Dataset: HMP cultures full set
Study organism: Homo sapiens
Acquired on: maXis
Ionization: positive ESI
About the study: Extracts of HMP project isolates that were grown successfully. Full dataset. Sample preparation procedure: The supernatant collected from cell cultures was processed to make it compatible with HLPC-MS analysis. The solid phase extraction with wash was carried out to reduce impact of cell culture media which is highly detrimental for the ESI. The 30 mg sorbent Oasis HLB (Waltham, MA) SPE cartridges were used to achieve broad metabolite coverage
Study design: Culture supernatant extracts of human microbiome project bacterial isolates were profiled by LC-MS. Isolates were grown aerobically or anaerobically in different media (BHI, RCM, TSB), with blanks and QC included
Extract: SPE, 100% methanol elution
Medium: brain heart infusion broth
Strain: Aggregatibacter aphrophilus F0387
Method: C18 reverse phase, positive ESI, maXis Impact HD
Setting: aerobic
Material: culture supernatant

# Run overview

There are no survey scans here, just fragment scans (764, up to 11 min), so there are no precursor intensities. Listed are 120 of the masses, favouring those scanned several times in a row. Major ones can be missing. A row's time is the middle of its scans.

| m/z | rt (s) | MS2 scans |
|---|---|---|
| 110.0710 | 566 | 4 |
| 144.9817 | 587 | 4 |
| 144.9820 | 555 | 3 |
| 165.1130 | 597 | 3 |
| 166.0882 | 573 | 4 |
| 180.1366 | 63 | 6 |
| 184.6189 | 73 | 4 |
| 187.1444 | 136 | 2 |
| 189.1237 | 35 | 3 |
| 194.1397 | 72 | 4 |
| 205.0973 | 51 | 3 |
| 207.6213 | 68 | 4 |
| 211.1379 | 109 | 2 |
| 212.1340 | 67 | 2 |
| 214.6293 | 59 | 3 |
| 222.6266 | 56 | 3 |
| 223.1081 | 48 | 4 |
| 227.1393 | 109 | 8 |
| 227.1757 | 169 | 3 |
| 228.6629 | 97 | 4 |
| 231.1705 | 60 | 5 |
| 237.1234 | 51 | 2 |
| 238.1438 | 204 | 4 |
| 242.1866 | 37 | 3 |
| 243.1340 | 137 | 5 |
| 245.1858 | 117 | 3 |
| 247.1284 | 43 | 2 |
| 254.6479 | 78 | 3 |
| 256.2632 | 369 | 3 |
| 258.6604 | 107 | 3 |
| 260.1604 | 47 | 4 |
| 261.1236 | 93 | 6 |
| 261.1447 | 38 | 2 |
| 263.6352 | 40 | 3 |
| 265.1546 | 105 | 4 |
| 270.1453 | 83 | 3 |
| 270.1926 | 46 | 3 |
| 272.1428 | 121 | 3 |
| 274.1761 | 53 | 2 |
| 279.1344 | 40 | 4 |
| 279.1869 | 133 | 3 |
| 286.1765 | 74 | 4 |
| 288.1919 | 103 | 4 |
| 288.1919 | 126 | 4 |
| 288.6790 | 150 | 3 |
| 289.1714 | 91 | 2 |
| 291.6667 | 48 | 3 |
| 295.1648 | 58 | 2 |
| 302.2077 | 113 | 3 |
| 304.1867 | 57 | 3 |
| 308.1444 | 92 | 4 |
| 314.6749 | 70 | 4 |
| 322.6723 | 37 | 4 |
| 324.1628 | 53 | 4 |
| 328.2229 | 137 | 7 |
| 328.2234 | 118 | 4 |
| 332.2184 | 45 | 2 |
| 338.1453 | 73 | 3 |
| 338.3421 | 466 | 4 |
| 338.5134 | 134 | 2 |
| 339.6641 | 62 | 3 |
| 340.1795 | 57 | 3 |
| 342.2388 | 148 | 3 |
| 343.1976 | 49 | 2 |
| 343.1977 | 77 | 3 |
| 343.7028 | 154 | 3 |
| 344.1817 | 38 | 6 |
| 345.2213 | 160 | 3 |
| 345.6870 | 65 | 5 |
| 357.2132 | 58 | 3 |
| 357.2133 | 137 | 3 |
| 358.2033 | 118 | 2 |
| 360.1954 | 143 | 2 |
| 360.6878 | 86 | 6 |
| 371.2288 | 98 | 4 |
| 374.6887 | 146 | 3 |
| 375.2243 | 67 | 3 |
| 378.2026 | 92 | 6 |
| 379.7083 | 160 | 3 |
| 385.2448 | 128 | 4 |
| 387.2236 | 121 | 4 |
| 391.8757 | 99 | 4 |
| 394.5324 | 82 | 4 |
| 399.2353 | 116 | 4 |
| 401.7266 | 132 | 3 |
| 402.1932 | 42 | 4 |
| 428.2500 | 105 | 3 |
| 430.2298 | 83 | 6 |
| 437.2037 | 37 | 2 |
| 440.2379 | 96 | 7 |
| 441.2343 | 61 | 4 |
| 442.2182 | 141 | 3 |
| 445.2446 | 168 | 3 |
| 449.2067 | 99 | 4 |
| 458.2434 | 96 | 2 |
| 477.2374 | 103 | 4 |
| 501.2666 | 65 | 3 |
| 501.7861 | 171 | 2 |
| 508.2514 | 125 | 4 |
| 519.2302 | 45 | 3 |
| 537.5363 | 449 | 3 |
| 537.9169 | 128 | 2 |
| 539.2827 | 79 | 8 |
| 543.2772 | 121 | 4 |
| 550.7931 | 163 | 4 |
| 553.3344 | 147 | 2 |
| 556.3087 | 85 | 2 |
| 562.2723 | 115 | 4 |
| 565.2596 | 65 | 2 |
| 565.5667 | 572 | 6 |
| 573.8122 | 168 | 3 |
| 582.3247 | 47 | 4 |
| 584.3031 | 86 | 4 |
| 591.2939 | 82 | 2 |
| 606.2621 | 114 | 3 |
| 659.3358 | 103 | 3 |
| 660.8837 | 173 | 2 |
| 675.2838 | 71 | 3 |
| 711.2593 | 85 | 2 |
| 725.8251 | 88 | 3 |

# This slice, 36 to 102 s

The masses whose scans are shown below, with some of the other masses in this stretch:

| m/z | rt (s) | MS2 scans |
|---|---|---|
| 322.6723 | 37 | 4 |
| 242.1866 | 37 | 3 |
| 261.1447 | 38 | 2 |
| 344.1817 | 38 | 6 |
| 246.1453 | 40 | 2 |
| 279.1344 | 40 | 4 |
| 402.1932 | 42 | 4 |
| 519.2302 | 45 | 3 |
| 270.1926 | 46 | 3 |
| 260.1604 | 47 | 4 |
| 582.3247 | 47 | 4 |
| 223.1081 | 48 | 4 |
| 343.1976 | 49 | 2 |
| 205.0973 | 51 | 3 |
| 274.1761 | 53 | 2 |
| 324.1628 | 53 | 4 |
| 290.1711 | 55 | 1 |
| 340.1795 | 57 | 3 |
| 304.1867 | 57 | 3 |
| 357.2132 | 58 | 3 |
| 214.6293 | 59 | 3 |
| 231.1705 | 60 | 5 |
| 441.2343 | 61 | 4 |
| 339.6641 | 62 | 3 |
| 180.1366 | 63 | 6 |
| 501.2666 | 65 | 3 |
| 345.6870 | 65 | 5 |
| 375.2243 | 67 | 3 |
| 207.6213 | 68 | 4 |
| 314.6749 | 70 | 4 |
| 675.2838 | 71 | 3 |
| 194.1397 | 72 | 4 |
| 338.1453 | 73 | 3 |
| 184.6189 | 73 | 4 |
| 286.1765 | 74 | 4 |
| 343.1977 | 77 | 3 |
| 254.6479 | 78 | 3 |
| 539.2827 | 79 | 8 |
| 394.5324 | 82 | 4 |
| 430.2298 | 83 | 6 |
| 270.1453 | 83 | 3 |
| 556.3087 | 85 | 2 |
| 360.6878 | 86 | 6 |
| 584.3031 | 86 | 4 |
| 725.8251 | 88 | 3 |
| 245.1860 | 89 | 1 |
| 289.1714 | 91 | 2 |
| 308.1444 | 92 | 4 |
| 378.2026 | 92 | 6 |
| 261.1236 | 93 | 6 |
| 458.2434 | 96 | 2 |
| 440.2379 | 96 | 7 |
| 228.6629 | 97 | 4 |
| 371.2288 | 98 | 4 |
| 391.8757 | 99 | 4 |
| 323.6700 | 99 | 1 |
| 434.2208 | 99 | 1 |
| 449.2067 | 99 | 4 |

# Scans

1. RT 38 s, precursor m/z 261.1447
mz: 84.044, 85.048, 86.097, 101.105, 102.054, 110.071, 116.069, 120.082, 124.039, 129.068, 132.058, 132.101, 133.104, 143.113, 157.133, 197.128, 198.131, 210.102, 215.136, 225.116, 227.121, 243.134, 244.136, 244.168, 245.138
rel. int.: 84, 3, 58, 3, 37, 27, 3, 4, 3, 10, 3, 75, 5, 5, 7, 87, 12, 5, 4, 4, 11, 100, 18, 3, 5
Ion C11H21N2O5+, likely [M+H]+ of C11H20N2O5; structure open. Estimated probability 0.95.
Candidates for C11H20N2O5 [M+H]+, with the chance of each: glutamylisoleucine, CCC(C)C(NC(=O)C(N)CCC(=O)O)C(=O)O, p=0.43; Glu-Leu, CC(C)CC(NC(=O)C(N)CCC(=O)O)C(=O)O, p=0.03; gamma-Glu-Ile, CCC(C)C(NC(=O)CCC(N)C(=O)O)C(=O)O, p=0.03; none of these, p=0.51
Fragment ions: 84.044 C4H6NO+; 86.097 C5H12N+; 102.054 C4H8NO2+; 132.101 C6H14NO2+; 157.133 C8H17N2O+; 197.128 C10H17N2O2+ (loss of CH2O2 + H2O); 243.134 C11H19N2O4+ (loss of H2O)

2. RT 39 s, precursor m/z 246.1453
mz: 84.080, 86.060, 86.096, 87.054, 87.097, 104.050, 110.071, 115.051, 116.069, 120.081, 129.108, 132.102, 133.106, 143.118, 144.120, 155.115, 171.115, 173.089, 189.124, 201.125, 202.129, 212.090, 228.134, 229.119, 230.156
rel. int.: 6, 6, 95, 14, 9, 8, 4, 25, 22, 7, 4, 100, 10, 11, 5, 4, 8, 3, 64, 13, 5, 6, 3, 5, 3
Ion C10H20N3O4+, likely [M+H]+ of C10H19N3O4; structure open. Estimated probability 0.95.
Candidates for C10H19N3O4 [M+H]+, with the chance of each: Gly-Gly-Leu, CC(C)CC(NC(=O)CNC(=O)CN)C(=O)O, p=0.33; none of these, p=0.67
Fragment ions: 84.080 C5H10N+; 86.060 C4H8NO+; 86.096 C5H12N+; 87.054 C3H7N2O+; 104.050 C7H6N+; 115.051 C4H7N2O2+; 120.081 C8H10N+; 132.102 C6H14NO2+; 143.118 C7H15N2O+; 189.124 C8H17N2O3+ (loss of C2H3NO); 229.119 C10H17N2O4+ (loss of NH3)

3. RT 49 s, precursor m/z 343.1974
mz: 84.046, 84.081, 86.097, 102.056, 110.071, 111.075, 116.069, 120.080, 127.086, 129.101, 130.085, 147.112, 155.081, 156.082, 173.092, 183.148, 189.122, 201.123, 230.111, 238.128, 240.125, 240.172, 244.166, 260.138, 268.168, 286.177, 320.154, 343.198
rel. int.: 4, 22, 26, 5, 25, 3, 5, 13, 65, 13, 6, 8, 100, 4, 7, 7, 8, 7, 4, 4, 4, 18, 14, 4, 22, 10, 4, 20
Ion C15H27N4O5+, likely [M+H]+ of C15H26N4O5; structure open. Estimated probability 0.92. Class: Polypeptides.
Candidates for C15H26N4O5 [M+H]+, with the chance of each: CC(C)CC(NC(=O)C1CCCN1C(=O)CN)C(=O)NCC(=O)O (in silico), p=0.11; none of these, p=0.89
Fragment ions: 84.081 C5H10N+; 86.097 C5H12N+; 102.056 C4H8NO2+; 110.071 C5H8N3+; 116.069 C5H10NO2+; 120.080 C8H10N+; 127.086 C6H11N2O+; 130.085 C6H12NO2+; 147.112 C6H15N2O2+; 155.081 C7H11N2O2+; 173.092 C7H13N2O3+; 183.148 C10H19N2O+; 189.122 C8H17N2O3+; 201.123 C9H17N2O3+; 244.166 C11H22N3O3+ (loss of C4H5NO2); 343.198 precursor

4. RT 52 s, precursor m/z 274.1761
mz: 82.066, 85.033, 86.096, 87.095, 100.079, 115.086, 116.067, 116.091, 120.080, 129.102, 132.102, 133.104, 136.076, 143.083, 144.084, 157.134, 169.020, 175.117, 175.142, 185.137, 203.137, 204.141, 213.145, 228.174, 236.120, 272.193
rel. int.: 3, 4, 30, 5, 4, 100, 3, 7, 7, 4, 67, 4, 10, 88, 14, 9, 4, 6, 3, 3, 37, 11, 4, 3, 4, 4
Ion C12H24N3O4+, likely [M+H]+ of C12H23N3O4; structure open. Estimated probability 0.96.
Candidates for C12H23N3O4 [M+H]+, with the chance of each: Ala-Ala-Leu, CC(C)CC(NC(=O)C(C)NC(=O)C(C)N)C(=O)O, p=0.19; Ala-Ala-Ile, CCC(C)C(NC(=O)C(C)NC(=O)C(C)N)C(=O)O, p=0.14; none of these, p=0.67
Fragment ions: 86.096 C5H12N+; 115.086 C5H11N2O+; 120.080 C8H10N+; 132.102 C6H14NO2+; 136.076 C8H10NO+; 157.134 C8H17N2O+; 203.137 C9H19N2O3+ (loss of C3H5NO)

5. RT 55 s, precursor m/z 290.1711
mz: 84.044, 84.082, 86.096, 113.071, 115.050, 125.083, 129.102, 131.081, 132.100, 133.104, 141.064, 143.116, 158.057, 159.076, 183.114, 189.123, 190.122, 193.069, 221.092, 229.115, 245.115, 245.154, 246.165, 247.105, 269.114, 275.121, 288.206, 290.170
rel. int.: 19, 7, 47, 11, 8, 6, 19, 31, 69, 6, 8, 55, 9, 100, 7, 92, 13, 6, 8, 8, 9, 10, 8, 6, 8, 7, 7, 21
Ion C12H24N3O5+, likely [M+H]+ of C12H23N3O5; structure open. Estimated probability 0.95.
Fragment ions: 84.044 C4H6NO+; 84.082 C5H10N+; 86.096 C5H12N+; 113.071 C5H9N2O+; 115.050 C4H7N2O2+; 131.081 C5H11N2O2+; 159.076 C6H11N2O3+; 189.123 C8H17N2O3+; 290.170 precursor

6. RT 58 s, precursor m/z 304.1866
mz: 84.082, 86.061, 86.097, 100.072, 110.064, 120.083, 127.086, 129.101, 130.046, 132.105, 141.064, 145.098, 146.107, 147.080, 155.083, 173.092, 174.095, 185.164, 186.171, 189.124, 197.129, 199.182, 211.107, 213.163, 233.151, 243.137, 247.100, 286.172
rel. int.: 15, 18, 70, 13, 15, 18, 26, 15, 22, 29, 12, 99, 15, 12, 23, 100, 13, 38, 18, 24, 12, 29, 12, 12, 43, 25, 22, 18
Ion C13H26N3O5+, likely [M+H]+ of C13H25N3O5; structure open. Estimated probability 0.94.
Fragment ions: 86.061 C4H8NO+; 86.097 C5H12N+; 127.086 C6H11N2O+; 145.098 C6H13N2O2+; 146.107 C11H14+•; 147.080 C10H11O+; 173.092 C7H13N2O3+; 185.164 C10H21N2O+; 189.124 C8H17N2O3+; 197.129 C10H17N2O2+; 211.107 C10H15N2O3+; 233.151 C13H19N3O+•

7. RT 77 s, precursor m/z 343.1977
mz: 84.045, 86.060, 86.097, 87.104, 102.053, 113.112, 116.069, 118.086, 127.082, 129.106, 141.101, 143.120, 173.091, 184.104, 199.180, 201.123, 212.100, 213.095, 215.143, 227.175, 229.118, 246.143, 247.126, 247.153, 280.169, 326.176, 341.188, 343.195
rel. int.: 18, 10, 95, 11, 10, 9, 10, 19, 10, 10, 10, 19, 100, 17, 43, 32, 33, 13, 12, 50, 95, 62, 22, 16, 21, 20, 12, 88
Ion C15H27N4O5+, likely [M+H]+ of C15H26N4O5; structure open. Estimated probability 0.90.
Fragment ions: 84.045 C4H6NO+; 86.060 C4H8NO+; 86.097 C5H12N+; 118.086 C5H12NO2+; 141.101 C7H13N2O+; 173.091 C7H13N2O3+; 199.180 C11H23N2O+; 201.123 C9H17N2O3+; 227.175 C12H23N2O2+; 229.118 C10H17N2O4+; 246.143 C10H20N3O4+ (loss of C5H7NO); 247.126 C10H19N2O5+ (loss of C5H8N2); 343.195 precursor

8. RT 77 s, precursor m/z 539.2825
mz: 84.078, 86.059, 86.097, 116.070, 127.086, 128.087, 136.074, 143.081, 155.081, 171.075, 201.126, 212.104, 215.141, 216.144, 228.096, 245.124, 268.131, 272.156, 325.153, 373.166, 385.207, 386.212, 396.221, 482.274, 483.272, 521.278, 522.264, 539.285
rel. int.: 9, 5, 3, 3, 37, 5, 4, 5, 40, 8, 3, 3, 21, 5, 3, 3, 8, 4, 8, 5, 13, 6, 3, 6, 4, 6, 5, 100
Ion C24H39N6O8+, likely [M+H]+ of C24H38N6O8; structure open. Estimated probability 0.93. Class: Polypeptides.
Candidates for C24H38N6O8 [M+H]+, with the chance of each: CC(C)C(NC(=O)C1CCCN1C(=O)CNC(=O)C1CC(O)CN1C(=O)C1CCCN1C(=O)CN)C(=O)O (in silico), p=0.20; none of these, p=0.80
Fragment ions: 86.059 C4H8NO+; 86.097 C5H12N+; 116.070 C5H10NO2+; 127.086 C6H11N2O+; 136.074 C8H10NO+; 143.081 C6H11N2O2+; 155.081 C7H11N2O2+; 171.075 C7H11N2O3+; 201.126 C14H17O+; 245.124 C9H17N4O4+; 272.156 C7H22N5O6+; 325.153 C16H23NO6+•; 385.207 C17H29N4O6+; 482.274 C23H38N4O7+•; 539.285 precursor

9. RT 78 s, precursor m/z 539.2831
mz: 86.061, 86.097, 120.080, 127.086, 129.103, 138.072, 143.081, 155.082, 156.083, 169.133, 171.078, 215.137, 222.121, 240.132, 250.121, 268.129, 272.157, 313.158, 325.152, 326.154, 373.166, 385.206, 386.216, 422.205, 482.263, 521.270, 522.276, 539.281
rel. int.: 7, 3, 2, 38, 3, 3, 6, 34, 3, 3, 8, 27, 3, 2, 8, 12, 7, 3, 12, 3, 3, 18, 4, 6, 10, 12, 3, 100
Ion C24H39N6O8+, likely [M+H]+ of C24H38N6O8; structure open. Estimated probability 0.95.
Candidates for C24H38N6O8 [M+H]+, with the chance of each: CC(C)C(NC(=O)C1CCCN1C(=O)CNC(=O)C1CC(O)CN1C(=O)C1CCCN1C(=O)CN)C(=O)O (in silico), p=0.21; none of these, p=0.79
Fragment ions: 86.097 C5H12N+; 120.080 C8H10N+; 127.086 C6H11N2O+; 143.081 C6H11N2O2+; 155.082 C7H11N2O2+; 169.133 C9H17N2O+; 171.078 C10H9N3+•; 250.121 C17H16NO+; 268.129 C12H18N3O4+; 272.157 C7H22N5O6+; 385.206 C17H29N4O6+; 482.263 C22H36N5O7+ (loss of C2H3NO); 521.270 C24H37N6O7+ (loss of H2O); 539.281 precursor

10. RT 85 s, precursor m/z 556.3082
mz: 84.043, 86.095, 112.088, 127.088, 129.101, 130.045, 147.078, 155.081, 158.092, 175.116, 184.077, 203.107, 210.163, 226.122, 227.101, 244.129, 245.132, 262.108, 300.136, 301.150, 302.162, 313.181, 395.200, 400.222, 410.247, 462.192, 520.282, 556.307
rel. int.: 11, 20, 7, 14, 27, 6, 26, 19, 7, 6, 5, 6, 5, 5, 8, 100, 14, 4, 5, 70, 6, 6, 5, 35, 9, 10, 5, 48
Ion C24H42N7O8+, likely [M+H]+ of C24H41N7O8; structure open. Estimated probability 0.92.
Fragment ions: 86.095 C5H12N+; 147.078 C8H9N3+•; 155.081 C7H11N2O2+; 158.092 C6H12N3O2+; 203.107 C13H15O2+; 226.122 C15H16NO+; 301.150 C12H21N4O5+; 313.181 C9H25N6O6+; 400.222 C22H30N3O4+; 556.307 precursor

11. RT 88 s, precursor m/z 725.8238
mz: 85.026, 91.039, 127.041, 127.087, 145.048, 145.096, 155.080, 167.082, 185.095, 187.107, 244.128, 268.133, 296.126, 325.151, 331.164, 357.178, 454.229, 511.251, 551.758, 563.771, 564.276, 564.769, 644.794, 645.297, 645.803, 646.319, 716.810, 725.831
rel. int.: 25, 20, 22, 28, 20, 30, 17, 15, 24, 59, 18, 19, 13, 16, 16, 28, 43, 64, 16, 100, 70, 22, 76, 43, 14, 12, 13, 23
Precursor loses C6H10O5 to 563.771. Fragments with one fitting formula: 145.096 C6H13N2O2+, 91.039 C3H7O3+. No confident formula. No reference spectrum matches.

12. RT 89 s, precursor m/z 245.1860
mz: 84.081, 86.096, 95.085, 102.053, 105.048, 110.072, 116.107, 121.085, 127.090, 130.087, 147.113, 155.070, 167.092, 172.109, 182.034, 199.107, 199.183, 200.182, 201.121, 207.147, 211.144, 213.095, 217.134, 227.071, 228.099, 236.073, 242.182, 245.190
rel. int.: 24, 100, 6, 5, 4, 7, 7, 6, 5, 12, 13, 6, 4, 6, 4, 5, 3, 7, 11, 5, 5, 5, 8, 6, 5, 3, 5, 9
Ion C12H25N2O3+, likely [M+H]+ of C12H24N2O3; structure open. Estimated probability 0.85.
Candidates for C12H24N2O3 [M+H]+, with the chance of each: Leucylleucine, CC(C)CC(N)C(=O)NC(CC(C)C)C(=O)O, p=0.08; H-Leu-Ile-OH, CCC(C)C(NC(=O)C(N)CC(C)C)C(=O)O, p=0.03; none of these, p=0.89
Fragment ions: 84.081 C5H10N+; 86.096 C5H12N+; 95.085 C7H11+; 116.107 C6H14NO+; 121.085 C5H13O3+; 147.113 C6H15N2O2+ (loss of C6H10O); 211.144 C11H19N2O2+

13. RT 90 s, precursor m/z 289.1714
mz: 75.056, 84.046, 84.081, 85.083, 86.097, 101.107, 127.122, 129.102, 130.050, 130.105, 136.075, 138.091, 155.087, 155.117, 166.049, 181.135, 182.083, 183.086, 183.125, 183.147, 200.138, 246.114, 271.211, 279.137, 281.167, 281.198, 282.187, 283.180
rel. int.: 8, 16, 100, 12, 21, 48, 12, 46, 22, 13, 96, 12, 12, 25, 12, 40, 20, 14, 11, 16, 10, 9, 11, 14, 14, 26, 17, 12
Fragments with one fitting formula: 127.122 C7H15N2+, 101.107 C5H13N2+, 84.081 C5H10N+, 75.056 C2H7N2O+. Possible markers: 84.081 (lysine or pipecolate immonium). No confident formula. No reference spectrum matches.

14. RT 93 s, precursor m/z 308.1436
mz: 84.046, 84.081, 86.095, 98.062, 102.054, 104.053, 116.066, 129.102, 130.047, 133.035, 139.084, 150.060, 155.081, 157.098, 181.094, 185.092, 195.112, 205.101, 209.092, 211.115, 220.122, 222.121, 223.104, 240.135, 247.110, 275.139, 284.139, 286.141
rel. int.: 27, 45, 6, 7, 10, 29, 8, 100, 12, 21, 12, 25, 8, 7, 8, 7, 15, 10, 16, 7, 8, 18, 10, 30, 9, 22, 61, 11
Fragments with one fitting formula: 102.054 C4H8NO2+, 84.081 C5H10N+. Possible markers: 84.081 (lysine or pipecolate immonium). No confident formula. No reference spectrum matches.

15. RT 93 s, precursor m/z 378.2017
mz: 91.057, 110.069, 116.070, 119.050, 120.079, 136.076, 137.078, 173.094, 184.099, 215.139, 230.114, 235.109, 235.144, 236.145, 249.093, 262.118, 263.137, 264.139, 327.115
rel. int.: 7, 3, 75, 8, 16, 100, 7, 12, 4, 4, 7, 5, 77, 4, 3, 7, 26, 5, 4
Tentatively Tyr-Val-Pro, CC(C)C(NC(=O)C(N)Cc1ccc(O)cc1)C(=O)N1CCCC1C(=O)O or a related isomer (C19H27N3O5, [M+H]+). Estimated probability 0.68.
Fragment ions: 116.070 C5H10NO2+; 119.050 C8H7O+; 120.079 C8H10N+; 136.076 C8H10NO+; 215.139 C10H19N2O3+; 230.114 C9H16N3O4+; 235.144 C13H19N2O2+; 262.118 C13H16N3O3+; 263.137 C14H19N2O3+

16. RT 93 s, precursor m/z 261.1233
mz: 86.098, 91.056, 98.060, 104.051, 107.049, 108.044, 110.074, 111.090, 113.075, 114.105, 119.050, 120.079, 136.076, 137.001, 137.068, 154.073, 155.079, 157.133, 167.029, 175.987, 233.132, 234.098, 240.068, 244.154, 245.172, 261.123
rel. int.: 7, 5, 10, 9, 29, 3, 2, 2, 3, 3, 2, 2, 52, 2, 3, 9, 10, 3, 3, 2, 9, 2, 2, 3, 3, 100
Likely cyclo(tyrosyl-prolyl), O=C1NC(Cc2ccc(O)cc2)C(=O)N2CCCC12 or a close isomer (C14H16N2O3, [M+H]+). This scan alone may not settle the call. Estimated probability 0.85.
Fragment ions: 98.060 C5H8NO+; 107.049 C7H7O+; 108.044 C6H6NO+; 119.050 C8H7O+; 136.076 C8H10NO+; 154.073 C7H10N2O2+•; 261.123 precursor

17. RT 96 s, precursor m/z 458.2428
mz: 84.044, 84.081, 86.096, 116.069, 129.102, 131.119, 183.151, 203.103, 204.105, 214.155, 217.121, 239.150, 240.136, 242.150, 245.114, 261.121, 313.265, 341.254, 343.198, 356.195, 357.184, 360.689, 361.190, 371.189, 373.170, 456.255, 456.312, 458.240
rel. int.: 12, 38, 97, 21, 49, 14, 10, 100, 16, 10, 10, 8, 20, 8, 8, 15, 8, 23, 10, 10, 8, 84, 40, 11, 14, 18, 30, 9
Fragments with one fitting formula: 131.119 C6H15N2O+, 116.069 C5H10NO2+, 86.096 C5H12N+, 84.081 C5H10N+, 84.044 C4H6NO+. Possible markers: 86.096 (leucine or isoleucine immonium), 84.081 (lysine or pipecolate immonium). No confident formula. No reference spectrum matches.

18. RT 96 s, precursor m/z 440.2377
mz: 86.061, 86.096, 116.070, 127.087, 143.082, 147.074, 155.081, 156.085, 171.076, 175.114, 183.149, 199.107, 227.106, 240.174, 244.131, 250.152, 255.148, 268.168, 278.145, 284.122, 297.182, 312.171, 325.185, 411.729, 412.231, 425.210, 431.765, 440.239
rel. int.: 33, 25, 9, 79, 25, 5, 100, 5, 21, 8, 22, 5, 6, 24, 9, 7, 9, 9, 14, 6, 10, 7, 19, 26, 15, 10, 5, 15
Fragments with one fitting formula: 116.070 C5H10NO2+, 86.096 C5H12N+, 86.061 C4H8NO+. Possible markers: 86.096 (leucine or isoleucine immonium). Candidate ion formulas, none certain: C21H34N3O7+, score 0.10. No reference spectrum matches.

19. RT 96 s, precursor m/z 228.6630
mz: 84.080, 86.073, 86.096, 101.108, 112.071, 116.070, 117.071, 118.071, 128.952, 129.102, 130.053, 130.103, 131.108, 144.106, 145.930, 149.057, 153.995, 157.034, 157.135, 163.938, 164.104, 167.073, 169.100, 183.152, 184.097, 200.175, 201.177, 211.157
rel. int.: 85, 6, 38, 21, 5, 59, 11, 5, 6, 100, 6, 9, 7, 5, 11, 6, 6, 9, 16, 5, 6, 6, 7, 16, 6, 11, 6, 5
No confident formula. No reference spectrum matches.

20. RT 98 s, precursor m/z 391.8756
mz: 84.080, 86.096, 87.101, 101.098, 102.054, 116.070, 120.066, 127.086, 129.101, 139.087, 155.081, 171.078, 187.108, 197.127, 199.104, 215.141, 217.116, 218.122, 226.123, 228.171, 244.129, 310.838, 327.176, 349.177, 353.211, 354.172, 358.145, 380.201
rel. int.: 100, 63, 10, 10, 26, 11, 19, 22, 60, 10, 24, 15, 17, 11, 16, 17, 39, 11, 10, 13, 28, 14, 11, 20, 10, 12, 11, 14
Fragments with one fitting formula: 139.087 C7H11N2O+, 116.070 C5H10NO2+, 102.054 C4H8NO2+, 86.096 C5H12N+, 84.080 C5H10N+. Possible markers: 86.096 (leucine or isoleucine immonium), 84.080 (lysine or pipecolate immonium). No confident formula. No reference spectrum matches.

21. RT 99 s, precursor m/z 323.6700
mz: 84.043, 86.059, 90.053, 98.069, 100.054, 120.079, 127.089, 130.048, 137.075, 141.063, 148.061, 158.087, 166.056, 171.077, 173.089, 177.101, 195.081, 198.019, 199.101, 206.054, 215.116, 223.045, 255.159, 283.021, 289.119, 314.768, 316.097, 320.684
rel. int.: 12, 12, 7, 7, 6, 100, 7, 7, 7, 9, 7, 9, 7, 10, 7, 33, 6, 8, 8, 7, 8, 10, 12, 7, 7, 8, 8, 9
Fragments with one fitting formula: 90.053 C3H8NO2+, 86.059 C4H8NO+. No confident formula. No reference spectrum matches.

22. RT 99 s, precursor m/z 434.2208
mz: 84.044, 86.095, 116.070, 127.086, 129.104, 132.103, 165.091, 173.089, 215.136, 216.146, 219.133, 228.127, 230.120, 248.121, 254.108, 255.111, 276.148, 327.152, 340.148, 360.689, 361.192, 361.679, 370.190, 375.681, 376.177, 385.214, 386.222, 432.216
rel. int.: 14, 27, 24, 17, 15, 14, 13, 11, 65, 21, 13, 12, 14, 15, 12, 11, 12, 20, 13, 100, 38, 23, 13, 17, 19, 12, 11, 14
Fragments with one fitting formula: 132.103 C6H14NO2+, 116.070 C5H10NO2+, 86.095 C5H12N+, 84.044 C4H6NO+. Possible markers: 86.095 (leucine or isoleucine immonium). No confident formula. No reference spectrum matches.

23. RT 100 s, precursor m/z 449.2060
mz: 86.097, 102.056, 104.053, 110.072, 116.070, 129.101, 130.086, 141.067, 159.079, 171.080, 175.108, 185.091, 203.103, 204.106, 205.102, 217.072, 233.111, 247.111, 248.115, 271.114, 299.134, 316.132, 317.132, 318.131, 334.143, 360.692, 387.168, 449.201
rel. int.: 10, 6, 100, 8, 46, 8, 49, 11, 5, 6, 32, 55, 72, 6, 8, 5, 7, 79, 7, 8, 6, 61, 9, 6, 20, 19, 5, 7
Likely CSCCC(NC(=O)C(NC(=O)C(N)C(C)O)C(C)O)C(=O)N1CCCC1C(=O)O or a close isomer (C18H32N4O7S, [M+H]+). Estimated probability 0.77.
Fragment ions: 86.097 C5H12N+; 104.053 C4H10NS+; 116.070 C5H10NO2+; 130.086 C6H12NO2+; 159.079 C11H11O+; 171.080 C12H11O+; 175.108 C7H15N2O3+; 185.091 C8H13N2O3+; 203.103 C8H15N2O4+; 205.102 C13H17S+; 217.072 C10H9N4O2+; 247.111 C10H19N2O3S+; 299.134 C12H19N4O5+; 316.132 C13H22N3O4S+; 334.143 C13H24N3O5S+; 387.168 C16H27N4O5S+ (loss of C2H6O2); 449.201 precursor

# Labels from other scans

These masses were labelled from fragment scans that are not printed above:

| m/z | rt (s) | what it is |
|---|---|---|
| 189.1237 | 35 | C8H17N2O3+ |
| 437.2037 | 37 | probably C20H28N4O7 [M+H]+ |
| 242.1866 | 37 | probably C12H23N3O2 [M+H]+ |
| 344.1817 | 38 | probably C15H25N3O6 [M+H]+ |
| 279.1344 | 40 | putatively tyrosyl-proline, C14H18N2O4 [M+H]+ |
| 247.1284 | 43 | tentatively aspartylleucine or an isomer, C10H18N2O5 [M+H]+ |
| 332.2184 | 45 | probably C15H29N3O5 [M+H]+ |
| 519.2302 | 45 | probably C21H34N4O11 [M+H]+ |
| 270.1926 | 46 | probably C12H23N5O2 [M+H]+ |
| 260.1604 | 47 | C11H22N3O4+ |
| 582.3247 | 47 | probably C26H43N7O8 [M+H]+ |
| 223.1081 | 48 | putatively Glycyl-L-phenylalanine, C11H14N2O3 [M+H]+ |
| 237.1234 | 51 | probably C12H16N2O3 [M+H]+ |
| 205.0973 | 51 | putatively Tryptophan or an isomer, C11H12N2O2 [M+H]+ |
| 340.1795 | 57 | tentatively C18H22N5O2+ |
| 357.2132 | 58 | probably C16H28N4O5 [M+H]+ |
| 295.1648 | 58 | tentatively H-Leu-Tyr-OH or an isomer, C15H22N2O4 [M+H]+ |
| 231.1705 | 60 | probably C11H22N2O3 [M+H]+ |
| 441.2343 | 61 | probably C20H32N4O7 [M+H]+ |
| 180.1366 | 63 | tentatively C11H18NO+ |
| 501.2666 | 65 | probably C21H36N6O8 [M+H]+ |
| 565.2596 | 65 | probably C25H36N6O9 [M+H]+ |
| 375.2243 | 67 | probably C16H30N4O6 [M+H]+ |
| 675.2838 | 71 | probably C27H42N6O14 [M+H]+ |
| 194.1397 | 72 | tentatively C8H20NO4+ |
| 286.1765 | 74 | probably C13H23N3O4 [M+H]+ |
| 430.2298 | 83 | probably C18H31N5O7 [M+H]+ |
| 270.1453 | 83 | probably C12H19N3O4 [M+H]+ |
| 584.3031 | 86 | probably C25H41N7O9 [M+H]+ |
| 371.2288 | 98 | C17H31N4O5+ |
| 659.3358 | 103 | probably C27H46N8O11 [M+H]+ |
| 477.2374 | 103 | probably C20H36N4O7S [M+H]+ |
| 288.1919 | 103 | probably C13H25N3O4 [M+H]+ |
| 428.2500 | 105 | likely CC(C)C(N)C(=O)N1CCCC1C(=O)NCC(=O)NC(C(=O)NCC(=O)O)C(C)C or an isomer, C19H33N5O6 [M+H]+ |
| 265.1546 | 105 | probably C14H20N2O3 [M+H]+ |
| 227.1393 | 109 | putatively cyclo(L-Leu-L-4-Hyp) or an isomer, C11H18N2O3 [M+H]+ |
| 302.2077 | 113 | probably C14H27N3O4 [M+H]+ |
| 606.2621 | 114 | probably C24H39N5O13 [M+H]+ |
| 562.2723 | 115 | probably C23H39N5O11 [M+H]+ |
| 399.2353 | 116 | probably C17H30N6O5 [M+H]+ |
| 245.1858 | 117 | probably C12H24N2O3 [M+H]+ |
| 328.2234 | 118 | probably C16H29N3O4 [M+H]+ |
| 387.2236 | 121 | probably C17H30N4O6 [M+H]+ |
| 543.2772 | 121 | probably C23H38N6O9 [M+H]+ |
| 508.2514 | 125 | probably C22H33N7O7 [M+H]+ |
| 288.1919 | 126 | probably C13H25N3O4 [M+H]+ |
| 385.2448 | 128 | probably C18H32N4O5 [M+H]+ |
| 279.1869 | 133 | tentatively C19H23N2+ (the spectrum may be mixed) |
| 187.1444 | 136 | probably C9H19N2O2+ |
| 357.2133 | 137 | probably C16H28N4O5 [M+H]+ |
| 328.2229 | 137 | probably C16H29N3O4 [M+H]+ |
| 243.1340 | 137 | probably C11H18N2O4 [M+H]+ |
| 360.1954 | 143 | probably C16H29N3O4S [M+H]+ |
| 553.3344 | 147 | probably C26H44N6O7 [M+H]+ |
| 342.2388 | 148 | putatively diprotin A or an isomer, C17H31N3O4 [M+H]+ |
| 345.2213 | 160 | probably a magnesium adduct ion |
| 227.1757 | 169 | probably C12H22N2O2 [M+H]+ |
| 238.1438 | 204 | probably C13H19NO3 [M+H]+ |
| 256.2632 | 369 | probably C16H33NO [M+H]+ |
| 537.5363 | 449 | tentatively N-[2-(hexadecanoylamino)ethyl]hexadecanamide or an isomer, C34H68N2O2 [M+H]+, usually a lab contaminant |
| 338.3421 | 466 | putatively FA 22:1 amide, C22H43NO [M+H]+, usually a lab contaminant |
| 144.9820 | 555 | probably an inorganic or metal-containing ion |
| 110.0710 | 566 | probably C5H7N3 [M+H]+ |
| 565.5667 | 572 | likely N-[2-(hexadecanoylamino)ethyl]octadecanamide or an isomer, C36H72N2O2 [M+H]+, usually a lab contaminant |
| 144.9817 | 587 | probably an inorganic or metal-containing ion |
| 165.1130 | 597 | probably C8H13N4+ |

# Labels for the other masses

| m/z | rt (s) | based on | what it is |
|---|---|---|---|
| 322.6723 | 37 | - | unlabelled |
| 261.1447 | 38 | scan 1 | probably C11H20N2O5 [M+H]+ |
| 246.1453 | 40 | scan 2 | probably C10H19N3O4 [M+H]+ |
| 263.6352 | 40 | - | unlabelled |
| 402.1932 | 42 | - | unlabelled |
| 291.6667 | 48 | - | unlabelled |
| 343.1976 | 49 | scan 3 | probably C15H26N4O5 [M+H]+ |
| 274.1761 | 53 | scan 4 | probably C12H23N3O4 [M+H]+ |
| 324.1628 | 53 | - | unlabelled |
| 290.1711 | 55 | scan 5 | probably C12H23N3O5 [M+H]+ |
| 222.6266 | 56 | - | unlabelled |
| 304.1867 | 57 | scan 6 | probably C13H25N3O5 [M+H]+ |
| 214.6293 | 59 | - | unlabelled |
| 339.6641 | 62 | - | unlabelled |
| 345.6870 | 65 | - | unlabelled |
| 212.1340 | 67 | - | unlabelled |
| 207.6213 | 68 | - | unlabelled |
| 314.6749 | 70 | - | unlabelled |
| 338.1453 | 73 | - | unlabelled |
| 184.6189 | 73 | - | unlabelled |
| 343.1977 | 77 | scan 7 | probably C15H26N4O5 [M+H]+ |
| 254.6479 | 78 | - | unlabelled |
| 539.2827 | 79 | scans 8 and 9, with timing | probably [2M+H]+ of the molecule that gives 270.1453 (C12H19N3O4) |
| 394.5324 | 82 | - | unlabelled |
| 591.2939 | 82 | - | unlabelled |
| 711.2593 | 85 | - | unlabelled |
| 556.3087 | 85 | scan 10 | probably C24H41N7O8 [M+H]+ |
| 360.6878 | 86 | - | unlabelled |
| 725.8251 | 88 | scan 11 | unlabelled |
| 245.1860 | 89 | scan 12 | probably C12H24N2O3 [M+H]+ |
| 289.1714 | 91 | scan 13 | unlabelled |
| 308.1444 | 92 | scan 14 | unlabelled |
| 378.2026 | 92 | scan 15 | tentatively Tyr-Val-Pro or an isomer, C19H27N3O5 [M+H]+ |
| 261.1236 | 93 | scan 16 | likely cyclo(tyrosyl-prolyl) or an isomer, C14H16N2O3 [M+H]+ |
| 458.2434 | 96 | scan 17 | unlabelled |
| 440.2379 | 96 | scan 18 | unlabelled |
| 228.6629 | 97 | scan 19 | unlabelled |
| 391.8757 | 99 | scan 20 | unlabelled |
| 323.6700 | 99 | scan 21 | unlabelled |
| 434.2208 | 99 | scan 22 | unlabelled |
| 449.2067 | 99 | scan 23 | likely CSCCC(NC(=O)C(NC(=O)C(N)C(C)O)C(C)O)C(=O)N1CCCC1C(=O)O or an isomer, C18H32N4O7S [M+H]+ |
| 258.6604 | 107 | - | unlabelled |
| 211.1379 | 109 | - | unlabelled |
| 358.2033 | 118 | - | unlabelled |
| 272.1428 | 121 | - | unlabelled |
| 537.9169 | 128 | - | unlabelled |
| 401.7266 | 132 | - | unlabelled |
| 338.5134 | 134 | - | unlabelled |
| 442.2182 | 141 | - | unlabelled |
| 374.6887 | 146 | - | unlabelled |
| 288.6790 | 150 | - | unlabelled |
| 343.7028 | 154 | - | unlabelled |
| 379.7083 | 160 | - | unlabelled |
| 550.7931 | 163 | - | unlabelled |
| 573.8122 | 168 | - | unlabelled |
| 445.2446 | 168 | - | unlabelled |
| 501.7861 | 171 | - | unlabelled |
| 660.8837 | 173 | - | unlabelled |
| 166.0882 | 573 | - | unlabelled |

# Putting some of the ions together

- At 83 s, 2 masses probably come from one molecule, C12H19N3O4: 270.1453 [M+H]+ and 539.2827 [2M+H]+.